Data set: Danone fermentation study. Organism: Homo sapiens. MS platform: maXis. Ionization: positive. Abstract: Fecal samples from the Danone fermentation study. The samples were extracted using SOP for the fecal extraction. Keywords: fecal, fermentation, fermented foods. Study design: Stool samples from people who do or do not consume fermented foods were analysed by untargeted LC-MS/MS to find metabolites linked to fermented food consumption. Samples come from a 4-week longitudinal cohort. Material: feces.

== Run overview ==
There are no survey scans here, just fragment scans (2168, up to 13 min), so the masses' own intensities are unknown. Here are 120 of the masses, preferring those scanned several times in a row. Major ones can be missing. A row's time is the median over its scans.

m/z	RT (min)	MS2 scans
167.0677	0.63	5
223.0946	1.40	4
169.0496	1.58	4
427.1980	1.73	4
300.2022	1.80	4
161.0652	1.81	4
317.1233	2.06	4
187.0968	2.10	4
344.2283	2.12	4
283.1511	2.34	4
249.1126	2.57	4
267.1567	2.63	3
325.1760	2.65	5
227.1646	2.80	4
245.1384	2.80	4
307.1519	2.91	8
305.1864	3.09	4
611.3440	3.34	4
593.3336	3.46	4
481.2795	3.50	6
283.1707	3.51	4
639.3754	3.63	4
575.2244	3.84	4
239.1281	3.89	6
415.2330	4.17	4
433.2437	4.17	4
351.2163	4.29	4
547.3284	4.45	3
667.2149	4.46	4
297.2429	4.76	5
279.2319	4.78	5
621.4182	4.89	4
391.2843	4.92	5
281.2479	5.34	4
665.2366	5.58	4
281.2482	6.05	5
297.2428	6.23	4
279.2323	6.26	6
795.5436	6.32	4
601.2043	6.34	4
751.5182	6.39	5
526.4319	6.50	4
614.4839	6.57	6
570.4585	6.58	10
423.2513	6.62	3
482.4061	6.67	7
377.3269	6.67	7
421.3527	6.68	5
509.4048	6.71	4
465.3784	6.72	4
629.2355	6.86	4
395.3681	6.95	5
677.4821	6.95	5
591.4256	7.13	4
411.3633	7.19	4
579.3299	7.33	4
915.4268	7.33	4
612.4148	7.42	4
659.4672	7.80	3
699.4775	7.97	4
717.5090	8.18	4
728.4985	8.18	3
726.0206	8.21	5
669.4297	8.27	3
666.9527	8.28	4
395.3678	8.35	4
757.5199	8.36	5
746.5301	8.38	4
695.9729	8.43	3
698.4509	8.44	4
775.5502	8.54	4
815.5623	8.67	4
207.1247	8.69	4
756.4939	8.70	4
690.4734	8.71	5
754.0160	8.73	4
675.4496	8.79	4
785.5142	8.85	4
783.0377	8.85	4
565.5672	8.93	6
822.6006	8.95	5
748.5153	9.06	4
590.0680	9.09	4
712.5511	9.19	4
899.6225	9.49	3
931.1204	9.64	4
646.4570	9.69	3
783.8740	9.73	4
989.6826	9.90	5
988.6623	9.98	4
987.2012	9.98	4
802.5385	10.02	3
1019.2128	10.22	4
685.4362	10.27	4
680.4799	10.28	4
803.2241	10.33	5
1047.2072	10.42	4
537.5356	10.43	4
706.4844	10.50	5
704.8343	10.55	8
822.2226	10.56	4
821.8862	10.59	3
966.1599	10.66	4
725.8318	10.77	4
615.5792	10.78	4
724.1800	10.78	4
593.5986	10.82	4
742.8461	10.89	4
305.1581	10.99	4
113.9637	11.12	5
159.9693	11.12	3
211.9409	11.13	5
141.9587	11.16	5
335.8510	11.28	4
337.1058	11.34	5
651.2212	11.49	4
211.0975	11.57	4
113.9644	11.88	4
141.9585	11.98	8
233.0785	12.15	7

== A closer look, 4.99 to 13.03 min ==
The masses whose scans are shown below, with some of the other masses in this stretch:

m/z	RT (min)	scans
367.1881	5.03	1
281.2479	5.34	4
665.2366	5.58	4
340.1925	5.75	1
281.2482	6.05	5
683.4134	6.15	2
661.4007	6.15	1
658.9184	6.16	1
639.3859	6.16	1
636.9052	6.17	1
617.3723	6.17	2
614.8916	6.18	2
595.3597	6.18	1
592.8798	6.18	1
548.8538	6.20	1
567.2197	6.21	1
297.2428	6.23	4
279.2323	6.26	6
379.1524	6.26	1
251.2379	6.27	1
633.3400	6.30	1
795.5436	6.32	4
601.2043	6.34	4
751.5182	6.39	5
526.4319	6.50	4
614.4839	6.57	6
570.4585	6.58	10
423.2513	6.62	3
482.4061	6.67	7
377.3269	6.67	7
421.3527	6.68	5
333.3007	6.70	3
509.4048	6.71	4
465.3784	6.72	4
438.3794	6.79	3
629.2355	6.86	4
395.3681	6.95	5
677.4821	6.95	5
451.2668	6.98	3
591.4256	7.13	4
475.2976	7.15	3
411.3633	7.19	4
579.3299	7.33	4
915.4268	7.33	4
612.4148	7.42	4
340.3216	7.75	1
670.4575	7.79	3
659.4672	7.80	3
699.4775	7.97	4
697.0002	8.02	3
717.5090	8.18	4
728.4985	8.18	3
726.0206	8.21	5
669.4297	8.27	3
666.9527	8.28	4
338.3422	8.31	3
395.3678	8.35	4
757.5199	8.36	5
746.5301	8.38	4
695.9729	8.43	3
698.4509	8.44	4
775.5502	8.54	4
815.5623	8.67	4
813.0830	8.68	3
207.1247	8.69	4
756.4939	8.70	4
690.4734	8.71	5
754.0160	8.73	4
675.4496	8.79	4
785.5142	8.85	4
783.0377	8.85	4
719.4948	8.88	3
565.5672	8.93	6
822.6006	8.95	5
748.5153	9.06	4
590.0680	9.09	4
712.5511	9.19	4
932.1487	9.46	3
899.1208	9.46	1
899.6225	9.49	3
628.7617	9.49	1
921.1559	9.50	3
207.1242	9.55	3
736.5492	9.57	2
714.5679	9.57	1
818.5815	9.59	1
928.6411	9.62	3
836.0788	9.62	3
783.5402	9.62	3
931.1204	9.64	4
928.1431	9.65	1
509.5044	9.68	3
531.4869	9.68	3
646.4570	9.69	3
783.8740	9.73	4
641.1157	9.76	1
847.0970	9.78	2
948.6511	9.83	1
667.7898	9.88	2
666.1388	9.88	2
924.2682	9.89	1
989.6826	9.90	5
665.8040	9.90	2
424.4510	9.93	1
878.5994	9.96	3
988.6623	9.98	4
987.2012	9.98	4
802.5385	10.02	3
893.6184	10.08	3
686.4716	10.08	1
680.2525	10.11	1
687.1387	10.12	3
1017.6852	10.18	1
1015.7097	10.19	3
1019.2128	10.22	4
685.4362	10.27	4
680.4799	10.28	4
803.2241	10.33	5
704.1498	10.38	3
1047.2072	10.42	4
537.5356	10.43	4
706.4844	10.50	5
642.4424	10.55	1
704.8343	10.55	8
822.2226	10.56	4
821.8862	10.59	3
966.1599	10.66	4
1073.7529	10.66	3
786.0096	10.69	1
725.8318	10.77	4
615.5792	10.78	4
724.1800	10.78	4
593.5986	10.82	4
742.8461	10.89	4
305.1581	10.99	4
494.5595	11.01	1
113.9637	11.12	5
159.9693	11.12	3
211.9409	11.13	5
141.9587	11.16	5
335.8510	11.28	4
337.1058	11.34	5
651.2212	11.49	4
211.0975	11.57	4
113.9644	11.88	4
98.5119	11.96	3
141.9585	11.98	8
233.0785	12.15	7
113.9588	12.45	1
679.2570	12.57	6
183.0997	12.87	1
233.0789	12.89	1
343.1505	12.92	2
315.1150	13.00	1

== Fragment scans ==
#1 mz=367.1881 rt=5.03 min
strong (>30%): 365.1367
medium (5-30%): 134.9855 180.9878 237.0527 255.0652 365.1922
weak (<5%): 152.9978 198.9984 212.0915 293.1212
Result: Tentative composition C16H32O7P+. This scan alone may not settle the call. Much of the strong signal is not assigned to this ion.

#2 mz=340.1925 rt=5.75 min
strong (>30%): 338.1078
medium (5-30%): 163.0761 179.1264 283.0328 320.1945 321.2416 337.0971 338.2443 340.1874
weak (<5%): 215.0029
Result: Tentative composition C21H26NO3+. This scan alone may not settle the call. Much of the strong signal is not assigned to this ion.

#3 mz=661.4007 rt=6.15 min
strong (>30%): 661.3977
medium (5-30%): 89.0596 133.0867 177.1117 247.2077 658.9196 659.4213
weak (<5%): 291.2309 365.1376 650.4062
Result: Fragments with one fitting formula: 89.0596 C4H9O2+.

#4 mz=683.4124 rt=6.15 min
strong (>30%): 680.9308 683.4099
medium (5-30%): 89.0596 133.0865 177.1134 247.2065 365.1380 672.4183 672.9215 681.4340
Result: Fragments with one fitting formula: 133.0865 C6H13O3+, 89.0596 C4H9O2+.

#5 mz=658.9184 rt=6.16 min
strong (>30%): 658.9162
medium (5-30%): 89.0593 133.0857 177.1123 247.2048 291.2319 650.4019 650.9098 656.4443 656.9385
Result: Fragments with one fitting formula: 133.0857 C6H13O3+, 89.0593 C4H9O2+.

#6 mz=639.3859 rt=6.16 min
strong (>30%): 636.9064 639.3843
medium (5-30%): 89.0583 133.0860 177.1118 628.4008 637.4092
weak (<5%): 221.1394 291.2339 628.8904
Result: Fragments with one fitting formula: 133.0860 C6H13O3+.

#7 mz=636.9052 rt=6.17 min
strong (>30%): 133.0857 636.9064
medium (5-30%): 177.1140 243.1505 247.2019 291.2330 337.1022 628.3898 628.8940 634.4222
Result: Fragments with one fitting formula: 133.0857 C6H13O3+.

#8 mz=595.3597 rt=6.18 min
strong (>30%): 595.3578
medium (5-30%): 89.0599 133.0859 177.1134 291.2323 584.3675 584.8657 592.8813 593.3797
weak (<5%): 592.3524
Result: Fragments with one fitting formula: 133.0859 C6H13O3+, 89.0599 C4H9O2+.

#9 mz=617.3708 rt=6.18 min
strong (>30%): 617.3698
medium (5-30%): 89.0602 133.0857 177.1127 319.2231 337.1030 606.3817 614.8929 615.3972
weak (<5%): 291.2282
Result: Fragments with one fitting formula: 133.0857 C6H13O3+, 89.0602 C4H9O2+.

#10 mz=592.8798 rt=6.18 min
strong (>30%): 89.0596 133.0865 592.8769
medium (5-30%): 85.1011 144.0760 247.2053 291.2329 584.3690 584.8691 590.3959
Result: Fragments with one fitting formula: 144.0760 C5H10N3O2+, 133.0865 C6H13O3+, 89.0596 C4H9O2+, 85.1011 C6H13+.

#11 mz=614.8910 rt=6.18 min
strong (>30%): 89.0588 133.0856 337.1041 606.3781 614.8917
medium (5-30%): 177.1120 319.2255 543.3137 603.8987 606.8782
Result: Fragments with one fitting formula: 133.0856 C6H13O3+.

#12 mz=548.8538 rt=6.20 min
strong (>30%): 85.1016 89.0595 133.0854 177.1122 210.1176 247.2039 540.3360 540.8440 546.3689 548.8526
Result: Fragments with one fitting formula: 89.0595 C4H9O2+, 85.1016 C6H13+.

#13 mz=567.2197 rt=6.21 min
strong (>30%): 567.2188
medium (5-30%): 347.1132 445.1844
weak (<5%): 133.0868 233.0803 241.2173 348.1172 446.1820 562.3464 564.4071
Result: Tentative composition C29H36NaO10+.
Fragment ions:
- m/z 567.2188 C29H36NaO10+ precursor
- m/z 347.1132 C18H19O7+
- m/z 233.0803 C13H13O4+
- m/z 133.0868 C6H13O3+

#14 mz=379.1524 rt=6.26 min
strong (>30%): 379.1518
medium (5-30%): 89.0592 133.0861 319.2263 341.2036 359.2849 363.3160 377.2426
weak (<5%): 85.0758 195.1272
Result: Fragments with one fitting formula: 133.0861 C6H13O3+, 89.0592 C4H9O2+, 85.0758 C4H9N2+.

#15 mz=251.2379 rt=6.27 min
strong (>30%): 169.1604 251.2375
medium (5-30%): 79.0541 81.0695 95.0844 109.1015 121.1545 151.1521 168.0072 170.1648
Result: Tentative composition C17H31O+. This scan alone may not settle the call.

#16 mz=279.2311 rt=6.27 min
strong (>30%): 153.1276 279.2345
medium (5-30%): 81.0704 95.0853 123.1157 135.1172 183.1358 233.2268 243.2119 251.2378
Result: Fragments with one fitting formula: 153.1276 C10H17O+, 135.1172 C10H15+, 95.0853 C7H11+, 81.0704 C6H9+.

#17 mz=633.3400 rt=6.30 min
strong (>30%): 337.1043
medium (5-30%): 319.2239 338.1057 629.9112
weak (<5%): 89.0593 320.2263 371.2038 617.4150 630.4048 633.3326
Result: Tentative composition C36H50NaO8+.
Fragment ions:
- m/z 633.3326 C36H50NaO8+ precursor
- m/z 337.1043 C18H18NaO5+
- m/z 319.2239 C18H32NaO3+

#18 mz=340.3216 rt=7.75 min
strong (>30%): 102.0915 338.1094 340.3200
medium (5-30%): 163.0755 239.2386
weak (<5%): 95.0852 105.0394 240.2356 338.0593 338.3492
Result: Tentative composition C21H42NO2+.

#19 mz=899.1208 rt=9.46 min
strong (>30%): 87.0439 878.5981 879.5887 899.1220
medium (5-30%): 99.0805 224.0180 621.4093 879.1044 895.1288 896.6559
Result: Fragments with one fitting formula: 99.0805 C6H11O+, 87.0439 C4H7O2+.

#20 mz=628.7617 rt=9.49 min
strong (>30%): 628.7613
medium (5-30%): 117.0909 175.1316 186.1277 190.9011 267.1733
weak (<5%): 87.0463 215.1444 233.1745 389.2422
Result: Likely inorganic or metal-containing ion. This scan alone may not settle the call.

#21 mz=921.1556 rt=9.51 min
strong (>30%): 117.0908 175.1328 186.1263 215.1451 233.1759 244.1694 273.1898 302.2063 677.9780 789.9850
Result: Fragments with one fitting formula: 117.0908 C6H13O2+.

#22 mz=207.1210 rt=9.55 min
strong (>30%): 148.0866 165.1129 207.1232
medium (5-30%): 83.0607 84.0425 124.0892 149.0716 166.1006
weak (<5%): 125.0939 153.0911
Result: Fragments with one fitting formula: 83.0607 C4H7N2+.

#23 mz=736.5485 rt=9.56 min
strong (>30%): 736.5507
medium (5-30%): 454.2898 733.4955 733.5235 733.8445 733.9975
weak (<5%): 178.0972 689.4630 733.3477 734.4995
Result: Ion formula C44H75NNaO6+; adduct and structure open. Another ion of the same compound would help confirm this.

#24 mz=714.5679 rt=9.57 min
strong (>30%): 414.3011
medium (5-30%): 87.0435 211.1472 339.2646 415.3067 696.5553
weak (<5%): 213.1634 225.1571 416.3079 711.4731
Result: Ion C44H76NO6+, likely [M+H]+ of C44H75NO6; structure open. Likely class: Steroids and steroid derivatives.
Fragment ions:
- m/z 696.5553 C44H74NO5+ (loss of H2O)
- m/z 414.3011 C26H40NO3+
- m/z 213.1634 C16H21+
- m/z 211.1472 C16H19+
- m/z 87.0435 C4H7O2+

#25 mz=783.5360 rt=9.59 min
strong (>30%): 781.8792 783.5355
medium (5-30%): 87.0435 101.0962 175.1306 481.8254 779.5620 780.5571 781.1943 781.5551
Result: Fragments with one fitting formula: 101.0962 C6H13O+, 87.0435 C4H7O2+.

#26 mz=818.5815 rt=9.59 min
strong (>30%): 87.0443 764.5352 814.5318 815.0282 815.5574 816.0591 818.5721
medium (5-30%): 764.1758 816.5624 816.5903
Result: Fragments with one fitting formula: 87.0443 C4H7O2+.

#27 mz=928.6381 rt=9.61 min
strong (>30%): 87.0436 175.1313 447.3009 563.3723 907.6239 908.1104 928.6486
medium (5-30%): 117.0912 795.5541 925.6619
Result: Fragments with one fitting formula: 117.0912 C6H13O2+, 87.0436 C4H7O2+.

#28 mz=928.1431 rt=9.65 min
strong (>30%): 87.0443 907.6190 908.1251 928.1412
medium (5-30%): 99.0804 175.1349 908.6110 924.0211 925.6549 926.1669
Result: Fragments with one fitting formula: 99.0804 C6H11O+, 87.0443 C4H7O2+.

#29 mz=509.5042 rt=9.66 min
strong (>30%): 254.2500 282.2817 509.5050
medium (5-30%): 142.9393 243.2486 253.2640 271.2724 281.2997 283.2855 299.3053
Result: Ion formula C32H65N2O2+; adduct and structure open. This scan alone may not settle the call.

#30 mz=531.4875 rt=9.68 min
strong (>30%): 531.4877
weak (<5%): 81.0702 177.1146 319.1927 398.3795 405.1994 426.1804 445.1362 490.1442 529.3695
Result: Tentative composition C32H64N2NaO2+. Another ion of the same compound would help confirm this.

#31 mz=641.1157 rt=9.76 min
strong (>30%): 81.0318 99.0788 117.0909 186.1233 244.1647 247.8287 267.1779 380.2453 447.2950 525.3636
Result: Tentative composition C30H25O16+. This scan alone may not settle the call. Much of the strong signal is not assigned to this ion.

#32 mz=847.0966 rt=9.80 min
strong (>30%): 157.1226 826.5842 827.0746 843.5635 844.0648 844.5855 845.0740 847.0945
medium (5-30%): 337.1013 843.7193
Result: Fragments with one fitting formula: 157.1226 C9H17O2+.

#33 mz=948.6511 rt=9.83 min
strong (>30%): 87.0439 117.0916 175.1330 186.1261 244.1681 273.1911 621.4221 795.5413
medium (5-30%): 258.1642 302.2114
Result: Fragments with one fitting formula: 117.0916 C6H13O2+, 87.0439 C4H7O2+.

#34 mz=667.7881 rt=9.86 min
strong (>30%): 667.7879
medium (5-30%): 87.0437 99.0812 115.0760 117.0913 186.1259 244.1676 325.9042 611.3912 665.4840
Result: Likely inorganic or metal-containing ion. This scan alone may not settle the call.

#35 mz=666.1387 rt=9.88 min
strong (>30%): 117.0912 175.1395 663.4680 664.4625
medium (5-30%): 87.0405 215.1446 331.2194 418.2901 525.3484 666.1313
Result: Likely inorganic or metal-containing ion. This scan alone may not settle the call.

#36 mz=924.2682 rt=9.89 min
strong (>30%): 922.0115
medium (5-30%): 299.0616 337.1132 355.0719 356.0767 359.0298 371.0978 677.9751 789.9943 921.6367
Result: Likely siloxane background ion. This scan alone may not settle the call.

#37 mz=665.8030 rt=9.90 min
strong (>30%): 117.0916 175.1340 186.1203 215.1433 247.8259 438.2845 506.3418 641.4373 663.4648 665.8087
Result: Likely inorganic or metal-containing ion. This scan alone may not settle the call.

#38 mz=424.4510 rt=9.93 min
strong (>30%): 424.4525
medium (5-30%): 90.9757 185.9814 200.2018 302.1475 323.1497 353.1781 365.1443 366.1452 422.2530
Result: Tentative composition C28H58NO+.

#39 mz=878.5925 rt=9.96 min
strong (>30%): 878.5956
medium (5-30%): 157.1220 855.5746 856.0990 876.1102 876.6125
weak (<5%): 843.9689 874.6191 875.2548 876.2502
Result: Fragments with one fitting formula: 157.1220 C9H17O2+.

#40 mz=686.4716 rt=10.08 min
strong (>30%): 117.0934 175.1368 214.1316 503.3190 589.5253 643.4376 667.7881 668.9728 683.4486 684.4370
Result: Tentative composition C34H64N5O9+. This scan alone may not settle the call.

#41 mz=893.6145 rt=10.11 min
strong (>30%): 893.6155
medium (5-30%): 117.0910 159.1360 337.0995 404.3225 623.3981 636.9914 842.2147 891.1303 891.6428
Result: Fragments with one fitting formula: 117.0910 C6H13O2+.

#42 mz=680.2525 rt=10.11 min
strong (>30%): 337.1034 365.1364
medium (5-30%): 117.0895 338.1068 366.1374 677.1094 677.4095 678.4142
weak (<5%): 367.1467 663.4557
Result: Tentative formulas, best first: C30H43NNaO15+, score 0.09.

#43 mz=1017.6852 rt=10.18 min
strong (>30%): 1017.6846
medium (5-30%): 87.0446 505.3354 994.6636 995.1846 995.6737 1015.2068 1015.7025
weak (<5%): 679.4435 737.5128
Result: Fragments with one fitting formula: 87.0446 C4H7O2+.

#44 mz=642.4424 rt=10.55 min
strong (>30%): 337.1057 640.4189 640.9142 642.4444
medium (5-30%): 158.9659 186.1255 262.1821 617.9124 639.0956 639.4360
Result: No annotation.

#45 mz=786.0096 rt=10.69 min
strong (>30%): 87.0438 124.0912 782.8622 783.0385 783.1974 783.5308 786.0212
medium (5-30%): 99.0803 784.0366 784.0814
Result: Fragments with one fitting formula: 99.0803 C6H11O+, 87.0438 C4H7O2+.

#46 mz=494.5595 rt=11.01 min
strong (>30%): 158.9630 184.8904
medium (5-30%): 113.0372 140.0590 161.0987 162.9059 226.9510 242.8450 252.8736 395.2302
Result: Likely inorganic or metal-containing ion.

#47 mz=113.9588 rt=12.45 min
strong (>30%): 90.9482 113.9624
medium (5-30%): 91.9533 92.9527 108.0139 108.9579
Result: Likely inorganic or metal-containing ion. This scan alone may not settle the call.

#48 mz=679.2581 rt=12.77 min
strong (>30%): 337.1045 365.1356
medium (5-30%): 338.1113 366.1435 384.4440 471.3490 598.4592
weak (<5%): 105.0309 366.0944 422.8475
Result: Tentative formulas, best first: C31H44NaO15+, score 0.12.

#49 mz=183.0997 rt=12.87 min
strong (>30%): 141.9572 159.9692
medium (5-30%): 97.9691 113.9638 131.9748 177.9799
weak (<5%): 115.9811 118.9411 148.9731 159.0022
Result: Likely inorganic or metal-containing ion.

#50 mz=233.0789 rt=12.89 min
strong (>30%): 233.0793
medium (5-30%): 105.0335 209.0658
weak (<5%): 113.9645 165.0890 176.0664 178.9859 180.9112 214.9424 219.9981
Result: Tentative composition C11H14NaO4+. This scan alone may not settle the call.

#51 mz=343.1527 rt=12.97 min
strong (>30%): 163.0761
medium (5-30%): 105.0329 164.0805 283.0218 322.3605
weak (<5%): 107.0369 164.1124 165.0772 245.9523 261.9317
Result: [M+H]+ of C20H22O5; best candidate, uncertain: Di(propylene glycol) dibenzoate, CC(COCC(C)OC(=O)c1ccccc1)OC(=O)c1ccccc1. This scan alone may not settle the call.
Structure candidates for C20H22O5 [M+H]+, most likely first:
- Di(propylene glycol) dibenzoate, CC(COCC(C)OC(=O)c1ccccc1)OC(=O)c1ccccc1: 0.52
- 2-(2-benzoyloxypropoxy)propyl benzoate, CC(COC(=O)c1ccccc1)OCC(C)OC(=O)c1ccccc1: 0.06
- 3-(3-benzoyloxypropoxy)propyl benzoate, O=C(OCCCOCCCOC(=O)c1ccccc1)c1ccccc1: 0.06
- 2-(1-benzoyloxypropan-2-yloxy)propyl benzoate, CC(COC(=O)c1ccccc1)OC(C)COC(=O)c1ccccc1: 0.05
- not listed: 0.31
Fragment ions:
- m/z 163.0761 C10H11O2+ (loss of C10H12O3)
- m/z 105.0329 C7H5O+

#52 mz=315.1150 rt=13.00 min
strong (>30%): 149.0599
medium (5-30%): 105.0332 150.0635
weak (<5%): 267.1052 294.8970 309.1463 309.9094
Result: Tentative formulas, best first: C19H20ClO2+, score 0.35.

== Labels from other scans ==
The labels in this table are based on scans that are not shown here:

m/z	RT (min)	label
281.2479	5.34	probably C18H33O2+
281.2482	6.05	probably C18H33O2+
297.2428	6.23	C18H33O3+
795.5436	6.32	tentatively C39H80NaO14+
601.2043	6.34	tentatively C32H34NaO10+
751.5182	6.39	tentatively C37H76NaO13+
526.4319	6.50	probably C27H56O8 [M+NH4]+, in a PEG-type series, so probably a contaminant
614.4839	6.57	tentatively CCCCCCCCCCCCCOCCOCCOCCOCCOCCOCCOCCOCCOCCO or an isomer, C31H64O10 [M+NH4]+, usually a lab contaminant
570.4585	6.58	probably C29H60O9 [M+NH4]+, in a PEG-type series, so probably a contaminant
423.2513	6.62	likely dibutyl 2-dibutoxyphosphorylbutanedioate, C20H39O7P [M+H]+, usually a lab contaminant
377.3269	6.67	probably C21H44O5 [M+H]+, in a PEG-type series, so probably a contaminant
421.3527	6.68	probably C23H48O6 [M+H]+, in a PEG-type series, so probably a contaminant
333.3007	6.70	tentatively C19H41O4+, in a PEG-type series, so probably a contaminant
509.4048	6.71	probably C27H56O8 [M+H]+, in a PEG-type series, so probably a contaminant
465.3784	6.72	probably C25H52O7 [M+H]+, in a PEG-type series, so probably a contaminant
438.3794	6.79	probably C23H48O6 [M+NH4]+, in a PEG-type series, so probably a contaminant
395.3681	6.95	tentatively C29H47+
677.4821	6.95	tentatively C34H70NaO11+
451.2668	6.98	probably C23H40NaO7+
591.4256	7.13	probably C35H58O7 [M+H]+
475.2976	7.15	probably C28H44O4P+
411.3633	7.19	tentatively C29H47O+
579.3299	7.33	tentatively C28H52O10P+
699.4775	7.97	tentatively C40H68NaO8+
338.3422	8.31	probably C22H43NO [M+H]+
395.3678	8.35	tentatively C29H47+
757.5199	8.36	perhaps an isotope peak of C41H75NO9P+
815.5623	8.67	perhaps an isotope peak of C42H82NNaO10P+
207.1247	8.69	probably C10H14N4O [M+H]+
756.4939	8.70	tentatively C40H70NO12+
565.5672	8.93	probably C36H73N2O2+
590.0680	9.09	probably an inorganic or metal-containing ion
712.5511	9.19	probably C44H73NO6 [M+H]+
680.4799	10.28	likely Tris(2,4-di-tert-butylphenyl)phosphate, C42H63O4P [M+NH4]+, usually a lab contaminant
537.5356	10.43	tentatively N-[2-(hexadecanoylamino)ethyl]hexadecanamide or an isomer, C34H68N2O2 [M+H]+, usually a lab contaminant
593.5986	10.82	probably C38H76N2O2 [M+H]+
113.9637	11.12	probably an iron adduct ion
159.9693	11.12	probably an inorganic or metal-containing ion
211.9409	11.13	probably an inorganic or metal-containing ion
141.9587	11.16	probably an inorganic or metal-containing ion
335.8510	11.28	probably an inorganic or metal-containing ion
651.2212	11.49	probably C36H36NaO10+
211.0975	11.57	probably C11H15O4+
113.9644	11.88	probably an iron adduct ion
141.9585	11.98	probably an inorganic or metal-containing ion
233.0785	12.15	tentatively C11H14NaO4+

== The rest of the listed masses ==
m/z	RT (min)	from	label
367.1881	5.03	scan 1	tentatively C16H32O7P+ (the spectrum may be mixed)
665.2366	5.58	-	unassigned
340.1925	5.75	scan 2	tentatively C21H26NO3+ (the spectrum may be mixed)
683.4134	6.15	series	likely an ethoxylated polymer, in a series 44.026 Da apart in neutral mass
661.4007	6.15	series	likely an ethoxylated polymer, in a series 44.026 Da apart in neutral mass
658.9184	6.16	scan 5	unassigned
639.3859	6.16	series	likely an ethoxylated polymer, in a series 44.026 Da apart in neutral mass
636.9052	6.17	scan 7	unassigned
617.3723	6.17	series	likely an ethoxylated polymer, in a series 44.026 Da apart in neutral mass
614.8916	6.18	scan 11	unassigned
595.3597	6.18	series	likely an ethoxylated polymer, in a series 44.026 Da apart in neutral mass
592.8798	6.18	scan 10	unassigned
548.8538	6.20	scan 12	unassigned
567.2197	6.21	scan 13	tentatively C29H36NaO10+
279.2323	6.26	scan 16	unassigned
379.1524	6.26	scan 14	unassigned
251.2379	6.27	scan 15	tentatively C17H31O+
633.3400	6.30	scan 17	tentatively C36H50NaO8+
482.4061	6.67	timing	probably [M+NH4]+ of the molecule that gives 465.3784 (C25H52O7), in a PEG-type series, so probably a contaminant
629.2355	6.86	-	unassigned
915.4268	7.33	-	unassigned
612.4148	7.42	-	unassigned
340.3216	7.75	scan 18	tentatively C21H42NO2+
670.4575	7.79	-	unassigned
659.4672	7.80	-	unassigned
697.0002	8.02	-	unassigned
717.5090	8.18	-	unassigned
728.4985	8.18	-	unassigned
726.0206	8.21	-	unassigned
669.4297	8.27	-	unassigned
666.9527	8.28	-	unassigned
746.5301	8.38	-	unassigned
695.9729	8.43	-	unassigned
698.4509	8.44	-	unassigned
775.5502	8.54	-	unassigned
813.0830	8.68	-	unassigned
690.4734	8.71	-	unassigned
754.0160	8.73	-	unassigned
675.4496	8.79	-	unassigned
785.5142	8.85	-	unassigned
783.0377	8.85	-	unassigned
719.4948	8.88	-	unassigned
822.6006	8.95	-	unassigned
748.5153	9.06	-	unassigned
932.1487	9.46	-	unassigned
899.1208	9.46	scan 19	unassigned
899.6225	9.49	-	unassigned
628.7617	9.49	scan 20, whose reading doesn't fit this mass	unassigned
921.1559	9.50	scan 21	unassigned
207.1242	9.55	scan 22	unassigned
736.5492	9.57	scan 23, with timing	probably [M+Na]+ of the molecule that gives 714.5679 (C44H75NO6)
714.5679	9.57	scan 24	probably C44H75NO6 [M+H]+
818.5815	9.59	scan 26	unassigned
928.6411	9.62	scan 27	unassigned
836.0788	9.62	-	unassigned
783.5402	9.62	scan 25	unassigned
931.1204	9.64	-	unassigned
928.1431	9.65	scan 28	unassigned
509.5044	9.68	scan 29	probably C32H65N2O2+
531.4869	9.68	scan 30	tentatively C32H64N2NaO2+
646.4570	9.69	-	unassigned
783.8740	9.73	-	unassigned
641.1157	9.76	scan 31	tentatively C30H25O16+ (the spectrum may be mixed)
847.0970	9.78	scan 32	unassigned
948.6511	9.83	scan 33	unassigned
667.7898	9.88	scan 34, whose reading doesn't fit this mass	unassigned
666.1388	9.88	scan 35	probably an inorganic or metal-containing ion
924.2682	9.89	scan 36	probably a siloxane background ion
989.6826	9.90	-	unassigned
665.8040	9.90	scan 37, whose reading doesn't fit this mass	unassigned
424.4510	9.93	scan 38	tentatively C28H58NO+
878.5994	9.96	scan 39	unassigned
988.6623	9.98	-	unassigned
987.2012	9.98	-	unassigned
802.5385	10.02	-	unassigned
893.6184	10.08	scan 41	unassigned
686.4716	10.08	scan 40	tentatively C34H64N5O9+
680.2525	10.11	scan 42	unassigned
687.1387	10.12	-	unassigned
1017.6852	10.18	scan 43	unassigned
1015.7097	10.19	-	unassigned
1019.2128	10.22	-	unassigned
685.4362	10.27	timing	probably [M+Na]+ of the molecule that gives 680.4799 (likely Tris(2,4-di-tert-butylphenyl)phosphate), usually a lab contaminant
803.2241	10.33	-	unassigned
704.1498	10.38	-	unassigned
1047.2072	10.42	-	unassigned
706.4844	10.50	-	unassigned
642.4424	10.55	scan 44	unassigned
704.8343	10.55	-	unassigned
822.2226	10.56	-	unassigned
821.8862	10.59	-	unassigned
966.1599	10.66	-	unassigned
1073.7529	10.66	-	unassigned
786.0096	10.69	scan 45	unassigned
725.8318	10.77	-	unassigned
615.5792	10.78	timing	probably [M+Na]+ of the molecule that gives 593.5986 (C38H76N2O2)
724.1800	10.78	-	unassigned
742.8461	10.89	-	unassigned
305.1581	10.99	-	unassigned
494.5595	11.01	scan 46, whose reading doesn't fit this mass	unassigned
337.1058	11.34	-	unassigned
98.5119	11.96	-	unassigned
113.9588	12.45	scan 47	probably an inorganic or metal-containing ion
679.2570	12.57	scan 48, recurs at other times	unassigned (perhaps background, or a peak's tail)
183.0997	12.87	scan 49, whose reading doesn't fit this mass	unassigned
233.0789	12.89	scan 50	tentatively C11H14NaO4+
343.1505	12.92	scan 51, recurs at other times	tentatively Di(propylene glycol) dibenzoate, C20H22O5 [M+H]+, usually a lab contaminant (perhaps background, or a peak's tail)
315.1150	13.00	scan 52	unassigned

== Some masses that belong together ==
- At 6.72 min, 2 masses probably come from one molecule, C25H52O7, in a PEG-type series, so probably a contaminant: 465.3784 [M+H]+ and 482.4061 [M+NH4]+.
- At 9.57 min, 2 masses probably come from one molecule, C44H75NO6: 714.5679 [M+H]+ and 736.5492 [M+Na]+.
- At 10.28 min, 2 masses probably come from one molecule, likely Tris(2,4-di-tert-butylphenyl)phosphate (C42H63O4P), usually a lab contaminant: 680.4799 [M+NH4]+ and 685.4362 [M+Na]+.
- At 10.82 min, 2 masses probably come from one molecule, C38H76N2O2: 593.5986 [M+H]+ and 615.5792 [M+Na]+.